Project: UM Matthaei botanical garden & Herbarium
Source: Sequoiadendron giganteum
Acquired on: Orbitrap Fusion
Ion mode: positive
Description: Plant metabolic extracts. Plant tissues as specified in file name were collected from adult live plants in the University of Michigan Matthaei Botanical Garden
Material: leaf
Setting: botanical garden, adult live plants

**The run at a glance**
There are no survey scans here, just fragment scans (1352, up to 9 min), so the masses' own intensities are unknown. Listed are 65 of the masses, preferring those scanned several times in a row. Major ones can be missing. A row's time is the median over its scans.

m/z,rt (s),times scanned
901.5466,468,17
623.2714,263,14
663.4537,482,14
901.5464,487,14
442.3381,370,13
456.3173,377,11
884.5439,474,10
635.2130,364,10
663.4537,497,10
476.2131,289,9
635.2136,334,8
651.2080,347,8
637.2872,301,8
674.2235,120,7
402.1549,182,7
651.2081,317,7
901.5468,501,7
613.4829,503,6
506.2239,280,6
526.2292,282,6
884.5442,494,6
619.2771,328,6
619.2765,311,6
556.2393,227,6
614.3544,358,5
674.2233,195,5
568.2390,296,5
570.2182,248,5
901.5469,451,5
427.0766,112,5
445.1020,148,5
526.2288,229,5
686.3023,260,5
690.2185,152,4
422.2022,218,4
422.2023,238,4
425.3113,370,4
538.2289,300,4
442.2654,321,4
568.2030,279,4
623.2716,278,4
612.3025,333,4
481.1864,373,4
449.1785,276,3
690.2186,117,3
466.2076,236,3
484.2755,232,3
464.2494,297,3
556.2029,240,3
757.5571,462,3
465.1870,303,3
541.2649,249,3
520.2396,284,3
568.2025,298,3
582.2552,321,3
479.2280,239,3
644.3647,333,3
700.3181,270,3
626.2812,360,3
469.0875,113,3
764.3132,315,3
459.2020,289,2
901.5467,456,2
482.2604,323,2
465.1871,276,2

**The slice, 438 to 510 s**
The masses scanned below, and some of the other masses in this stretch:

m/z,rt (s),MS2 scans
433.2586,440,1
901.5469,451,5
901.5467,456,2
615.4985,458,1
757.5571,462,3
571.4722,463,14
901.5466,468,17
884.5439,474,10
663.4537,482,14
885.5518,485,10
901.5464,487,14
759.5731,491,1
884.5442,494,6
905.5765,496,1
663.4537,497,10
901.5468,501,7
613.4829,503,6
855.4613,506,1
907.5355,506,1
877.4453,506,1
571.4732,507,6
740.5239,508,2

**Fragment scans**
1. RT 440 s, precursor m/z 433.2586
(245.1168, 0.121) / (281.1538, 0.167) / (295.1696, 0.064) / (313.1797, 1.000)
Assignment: Composition C25H37O6+; not identified further.
Fragment ions: 245.1168 C15H17O3+; 313.1797 C20H25O3+

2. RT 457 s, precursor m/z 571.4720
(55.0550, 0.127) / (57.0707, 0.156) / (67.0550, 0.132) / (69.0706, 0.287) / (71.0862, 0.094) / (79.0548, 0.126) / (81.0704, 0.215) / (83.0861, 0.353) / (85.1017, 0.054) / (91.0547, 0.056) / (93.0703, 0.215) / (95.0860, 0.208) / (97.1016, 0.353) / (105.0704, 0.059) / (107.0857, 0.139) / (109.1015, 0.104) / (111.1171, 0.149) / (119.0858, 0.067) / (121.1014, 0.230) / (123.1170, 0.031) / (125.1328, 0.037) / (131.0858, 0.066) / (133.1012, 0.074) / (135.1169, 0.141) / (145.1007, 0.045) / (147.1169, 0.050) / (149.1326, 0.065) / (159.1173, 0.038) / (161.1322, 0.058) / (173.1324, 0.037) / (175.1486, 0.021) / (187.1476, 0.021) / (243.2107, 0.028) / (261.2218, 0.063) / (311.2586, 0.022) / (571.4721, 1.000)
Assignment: Tentative composition C37H63O4+.
Fragment ions: 55.0550 C4H7+; 57.0707 C4H9+; 67.0550 C5H7+; 69.0706 C5H9+; 71.0862 C5H11+; 79.0548 C6H7+; 81.0704 C6H9+; 83.0861 C6H11+; 85.1017 C6H13+; 91.0547 C7H7+; 93.0703 C7H9+; 95.0860 C7H11+; 97.1016 C7H13+; 105.0704 C8H9+; 107.0857 C8H11+; 109.1015 C8H13+; 111.1171 C8H15+; 119.0858 C9H11+; 121.1014 C9H13+; 123.1170 C9H15+; 125.1328 C9H17+; 131.0858 C10H11+; 133.1012 C10H13+; 135.1169 C10H15+; 145.1007 C11H13+; 147.1169 C11H15+; 149.1326 C11H17+; 159.1173 C12H15+; 161.1322 C12H17+; 173.1324 C13H17+; 175.1486 C13H19+; 187.1476 C14H19+; 243.2107 C18H27+; 261.2218 C18H29O+; 311.2586 C19H35O3+; 571.4721 precursor

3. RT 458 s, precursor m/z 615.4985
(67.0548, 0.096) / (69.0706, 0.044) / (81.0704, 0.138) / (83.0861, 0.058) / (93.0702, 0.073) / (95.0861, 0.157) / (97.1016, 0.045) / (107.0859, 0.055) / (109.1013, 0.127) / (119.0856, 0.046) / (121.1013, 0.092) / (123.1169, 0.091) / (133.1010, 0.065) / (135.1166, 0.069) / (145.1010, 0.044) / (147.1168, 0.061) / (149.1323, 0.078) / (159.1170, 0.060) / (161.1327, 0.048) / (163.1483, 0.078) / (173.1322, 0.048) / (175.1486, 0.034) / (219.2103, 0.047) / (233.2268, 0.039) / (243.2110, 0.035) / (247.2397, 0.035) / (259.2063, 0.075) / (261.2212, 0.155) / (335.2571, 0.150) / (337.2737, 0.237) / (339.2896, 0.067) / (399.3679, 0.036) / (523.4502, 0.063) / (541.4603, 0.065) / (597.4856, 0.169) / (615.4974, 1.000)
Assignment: Likely formula C39H66O5 ([M+H]+, ion C39H67O5+). Likely class: Glycerolipids.
Fragment ions: 67.0548 C5H7+; 69.0706 C5H9+; 81.0704 C6H9+; 83.0861 C6H11+; 93.0702 C7H9+; 95.0861 C7H11+; 97.1016 C7H13+; 107.0859 C8H11+; 109.1013 C8H13+; 119.0856 C9H11+; 121.1013 C9H13+; 123.1169 C9H15+; 133.1010 C10H13+; 135.1166 C10H15+; 145.1010 C11H13+; 147.1168 C11H15+; 149.1323 C11H17+; 159.1170 C12H15+; 161.1327 C12H17+; 163.1483 C12H19+; 173.1322 C13H17+; 175.1486 C13H19+; 219.2103 C16H27+; 233.2268 C17H29+; 243.2110 C18H27+; 259.2063 C18H27O+; 261.2212 C18H29O+; 337.2737 C21H37O3+; 339.2896 C21H39O3+; 523.4502 C36H59O2+; 541.4603 C36H61O3+; 615.4974 precursor

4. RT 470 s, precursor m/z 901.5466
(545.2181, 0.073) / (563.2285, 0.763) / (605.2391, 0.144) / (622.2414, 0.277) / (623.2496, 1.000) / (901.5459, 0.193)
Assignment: [M+H]+ of C55H72N4O7; a weak lead is C=CC1=C(C)C2=NC1=CC1=NC(=C(CC)C1=CO)C=c1[nH]c3c(c1C)C(=O)C(O)(C(=O)OC)C=3C1=NC(=C2)C(C)C1CCC(=O)OCC=C(C)CCCC(C)CCCC(C)CCCC(C)C or something close to it.
Fragment ions: 545.2181 C33H29N4O4+; 563.2285 C33H31N4O5+; 605.2391 C35H33N4O6+; 622.2414 C35H34N4O7+•; 623.2496 C35H35N4O7+; 901.5459 precursor

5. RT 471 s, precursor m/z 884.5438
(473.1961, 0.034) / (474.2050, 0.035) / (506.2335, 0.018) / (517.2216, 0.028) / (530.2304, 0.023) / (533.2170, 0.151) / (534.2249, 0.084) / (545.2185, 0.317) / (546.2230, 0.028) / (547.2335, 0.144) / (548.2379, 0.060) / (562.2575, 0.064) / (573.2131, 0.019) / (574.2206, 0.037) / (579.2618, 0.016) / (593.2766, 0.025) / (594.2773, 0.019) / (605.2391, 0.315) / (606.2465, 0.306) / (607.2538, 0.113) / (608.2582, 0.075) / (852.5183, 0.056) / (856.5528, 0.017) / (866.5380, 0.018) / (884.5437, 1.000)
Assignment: Tentative composition C55H71N4O6+. What was isolated is the M+1 isotope of that ion.

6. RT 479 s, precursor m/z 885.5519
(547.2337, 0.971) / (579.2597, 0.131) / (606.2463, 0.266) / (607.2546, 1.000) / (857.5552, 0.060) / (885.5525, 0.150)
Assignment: [M+H]+ of C55H72N4O6; a weak lead is Pheophytin-b, C=Cc1c(C)c2cc3nc(c4c5[nH]c(cc6nc(cc1[nH]2)C(C=O)=C6CC)c(C)c5C(=O)C4C(=O)OC)C(CCC(=O)OCC=C(C)CCCC(C)CCCC(C)CCCC(C)C)C3C or something close to it. Likely class: Tetrapyrroles and derivatives.
Fragment ions: 547.2337 C33H31N4O4+; 579.2597 C34H35N4O5+; 606.2463 C35H34N4O6+•; 607.2546 C35H35N4O6+; 885.5525 precursor

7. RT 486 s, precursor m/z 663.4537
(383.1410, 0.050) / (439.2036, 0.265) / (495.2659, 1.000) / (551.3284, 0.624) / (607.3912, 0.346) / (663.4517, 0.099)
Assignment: Level 2: Tris(2,4-di-tert-butylphenyl)phosphate | C42H63O4P | [M+H]+ | CC(C)(C)c1ccc(OP(=O)(Oc2ccc(C(C)(C)C)cc2C(C)(C)C)Oc2ccc(C(C)(C)C)cc2C(C)(C)C)c(C(C)(C)C)c1. Belongs to Organic acids and derivatives > Organic phosphoric acids and derivatives.
Fragment ions: 383.1410 C22H24O4P+; 439.2036 C26H32O4P+; 495.2659 C30H40O4P+; 551.3284 C34H48O4P+; 607.3912 C38H56O4P+; 663.4517 precursor

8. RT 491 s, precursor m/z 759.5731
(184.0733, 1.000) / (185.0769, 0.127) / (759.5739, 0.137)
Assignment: [M+H]+ of PC 34:2, C42H80NO8P. What was isolated is the M+1 isotope of that ion.

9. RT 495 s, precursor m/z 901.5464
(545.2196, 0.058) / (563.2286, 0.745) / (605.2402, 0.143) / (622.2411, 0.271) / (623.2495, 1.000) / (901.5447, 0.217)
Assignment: [M+H]+ of C55H72N4O7; a weak lead is C=CC1=C(C)C2=NC1=CC1=NC(=C(CC)C1=CO)C=c1[nH]c3c(c1C)C(=O)C(O)(C(=O)OC)C=3C1=NC(=C2)C(C)C1CCC(=O)OCC=C(C)CCCC(C)CCCC(C)CCCC(C)C or something close to it.
Fragment ions: 545.2196 C33H29N4O4+; 563.2286 C33H31N4O5+; 605.2402 C35H33N4O6+; 622.2411 C35H34N4O7+•; 623.2495 C35H35N4O7+; 901.5447 precursor

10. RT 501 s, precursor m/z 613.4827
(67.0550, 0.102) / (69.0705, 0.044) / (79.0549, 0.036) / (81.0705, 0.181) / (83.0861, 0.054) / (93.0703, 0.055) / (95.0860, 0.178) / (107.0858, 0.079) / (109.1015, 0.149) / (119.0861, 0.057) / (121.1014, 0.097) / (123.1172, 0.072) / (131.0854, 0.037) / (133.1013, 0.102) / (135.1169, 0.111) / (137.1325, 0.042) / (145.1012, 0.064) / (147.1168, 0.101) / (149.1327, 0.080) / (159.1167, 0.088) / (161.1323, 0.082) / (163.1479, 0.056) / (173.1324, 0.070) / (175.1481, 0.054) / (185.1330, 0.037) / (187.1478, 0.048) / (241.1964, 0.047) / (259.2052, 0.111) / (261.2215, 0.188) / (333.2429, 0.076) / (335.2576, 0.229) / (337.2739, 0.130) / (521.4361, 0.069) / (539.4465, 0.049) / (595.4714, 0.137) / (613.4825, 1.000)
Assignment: Composition C39H65O5+; not identified further. Likely class: Glycerolipids.
Fragment ions: 67.0550 C5H7+; 69.0705 C5H9+; 79.0549 C6H7+; 81.0705 C6H9+; 83.0861 C6H11+; 93.0703 C7H9+; 95.0860 C7H11+; 107.0858 C8H11+; 109.1015 C8H13+; 119.0861 C9H11+; 121.1014 C9H13+; 123.1172 C9H15+; 131.0854 C10H11+; 133.1013 C10H13+; 135.1169 C10H15+; 137.1325 C10H17+; 145.1012 C11H13+; 147.1168 C11H15+; 149.1327 C11H17+; 159.1167 C12H15+; 161.1323 C12H17+; 163.1479 C12H19+; 173.1324 C13H17+; 175.1481 C13H19+; 185.1330 C14H17+; 187.1478 C14H19+; 241.1964 C18H25+; 259.2052 C18H27O+; 261.2215 C18H29O+; 333.2429 C21H33O3+; 335.2576 C21H35O3+; 337.2739 C21H37O3+; 521.4361 C36H57O2+; 539.4465 C36H59O3+; 595.4714 C39H63O4+; 613.4825 precursor

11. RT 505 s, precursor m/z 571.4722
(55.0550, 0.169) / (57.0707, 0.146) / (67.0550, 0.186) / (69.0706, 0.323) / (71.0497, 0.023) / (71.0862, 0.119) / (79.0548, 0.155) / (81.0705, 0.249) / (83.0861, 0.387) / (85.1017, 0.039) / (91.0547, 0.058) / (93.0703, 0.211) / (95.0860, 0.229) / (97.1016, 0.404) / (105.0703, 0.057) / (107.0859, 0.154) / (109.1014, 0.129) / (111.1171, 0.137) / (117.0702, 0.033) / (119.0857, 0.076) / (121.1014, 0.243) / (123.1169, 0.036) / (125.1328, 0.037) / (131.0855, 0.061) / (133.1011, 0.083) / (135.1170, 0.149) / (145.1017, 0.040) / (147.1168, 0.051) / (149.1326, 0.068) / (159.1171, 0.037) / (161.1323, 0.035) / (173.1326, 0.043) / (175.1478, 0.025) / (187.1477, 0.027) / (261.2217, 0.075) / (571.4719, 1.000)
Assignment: Tentative composition C37H63O4+.
Fragment ions: 55.0550 C4H7+; 57.0707 C4H9+; 67.0550 C5H7+; 69.0706 C5H9+; 71.0497 C4H7O+; 71.0862 C5H11+; 79.0548 C6H7+; 81.0705 C6H9+; 83.0861 C6H11+; 85.1017 C6H13+; 91.0547 C7H7+; 93.0703 C7H9+; 95.0860 C7H11+; 97.1016 C7H13+; 105.0703 C8H9+; 107.0859 C8H11+; 109.1014 C8H13+; 111.1171 C8H15+; 117.0702 C9H9+; 119.0857 C9H11+; 121.1014 C9H13+; 123.1169 C9H15+; 125.1328 C9H17+; 131.0855 C10H11+; 133.1011 C10H13+; 135.1170 C10H15+; 145.1017 C11H13+; 147.1168 C11H15+; 149.1326 C11H17+; 159.1171 C12H15+; 161.1323 C12H17+; 173.1326 C13H17+; 175.1478 C13H19+; 187.1477 C14H19+; 261.2217 C18H29O+; 571.4719 precursor

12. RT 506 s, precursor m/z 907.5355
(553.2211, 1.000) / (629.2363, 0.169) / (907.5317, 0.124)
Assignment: Tentative composition C55H72N4NaO6+.
Fragment ions: 553.2211 C33H30N4NaO3+; 629.2363 C35H34N4NaO6+; 907.5317 precursor

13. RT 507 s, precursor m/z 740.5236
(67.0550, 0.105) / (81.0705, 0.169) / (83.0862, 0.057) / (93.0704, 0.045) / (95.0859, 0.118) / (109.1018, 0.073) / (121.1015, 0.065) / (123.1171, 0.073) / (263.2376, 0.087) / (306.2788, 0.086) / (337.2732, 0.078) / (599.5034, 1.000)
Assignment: PE 36:4, C41H74NO8P, [M+H]+; phosphatidylethanolamine by its class-specific fragments. Sum composition; the individual chains are not resolved.
Fragment ions: 67.0550 C5H7+; 81.0705 C6H9+; 83.0862 C6H11+; 93.0704 C7H9+; 95.0859 C7H11+; 109.1018 C8H13+; 121.1015 C9H13+; 123.1171 C9H15+; 263.2376 C18H31O+; 306.2788 C20H36NO+; 337.2732 C21H37O3+; 599.5034 C39H67O4+

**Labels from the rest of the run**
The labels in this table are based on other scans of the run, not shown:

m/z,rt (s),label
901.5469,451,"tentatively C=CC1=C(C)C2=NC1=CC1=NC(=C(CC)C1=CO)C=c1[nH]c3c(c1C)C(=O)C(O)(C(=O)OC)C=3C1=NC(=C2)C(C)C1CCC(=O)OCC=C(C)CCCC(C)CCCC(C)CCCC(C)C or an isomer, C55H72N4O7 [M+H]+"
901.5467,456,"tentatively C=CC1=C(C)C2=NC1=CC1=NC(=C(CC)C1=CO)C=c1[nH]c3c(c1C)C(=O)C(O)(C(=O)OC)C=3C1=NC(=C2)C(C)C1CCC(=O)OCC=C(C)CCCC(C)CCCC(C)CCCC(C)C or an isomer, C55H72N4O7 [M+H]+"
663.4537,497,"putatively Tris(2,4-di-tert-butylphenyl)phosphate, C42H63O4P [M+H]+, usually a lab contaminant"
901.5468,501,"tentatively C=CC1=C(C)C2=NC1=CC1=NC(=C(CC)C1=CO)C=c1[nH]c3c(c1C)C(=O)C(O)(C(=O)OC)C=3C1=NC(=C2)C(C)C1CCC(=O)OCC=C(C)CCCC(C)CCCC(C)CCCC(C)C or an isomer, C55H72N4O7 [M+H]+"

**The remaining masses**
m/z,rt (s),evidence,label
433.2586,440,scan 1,C25H37O6+
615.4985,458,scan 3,probably C39H66O5 [M+H]+
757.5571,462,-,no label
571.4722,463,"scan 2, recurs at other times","tentatively C37H63O4+ (perhaps background, or a peak's tail)"
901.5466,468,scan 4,"tentatively C=CC1=C(C)C2=NC1=CC1=NC(=C(CC)C1=CO)C=c1[nH]c3c(c1C)C(=O)C(O)(C(=O)OC)C=3C1=NC(=C2)C(C)C1CCC(=O)OCC=C(C)CCCC(C)CCCC(C)CCCC(C)C or an isomer, C55H72N4O7 [M+H]+"
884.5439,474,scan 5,perhaps an isotope peak of C55H71N4O6+
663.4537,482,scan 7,"putatively Tris(2,4-di-tert-butylphenyl)phosphate, C42H63O4P [M+H]+, usually a lab contaminant"
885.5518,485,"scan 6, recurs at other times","tentatively Pheophytin-b or an isomer, C55H72N4O6 [M+H]+ (perhaps background, or a peak's tail)"
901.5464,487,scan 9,"tentatively C=CC1=C(C)C2=NC1=CC1=NC(=C(CC)C1=CO)C=c1[nH]c3c(c1C)C(=O)C(O)(C(=O)OC)C=3C1=NC(=C2)C(C)C1CCC(=O)OCC=C(C)CCCC(C)CCCC(C)CCCC(C)C or an isomer, C55H72N4O7 [M+H]+"
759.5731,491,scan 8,perhaps an isotope peak of C42H81NO8P+
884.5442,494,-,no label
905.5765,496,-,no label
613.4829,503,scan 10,C39H65O5+
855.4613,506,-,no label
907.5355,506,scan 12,tentatively C55H72N4NaO6+
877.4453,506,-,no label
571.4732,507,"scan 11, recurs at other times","tentatively C37H63O4+ (perhaps background, or a peak's tail)"
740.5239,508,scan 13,"PE 36:4, C41H74NO8P [M+H]+"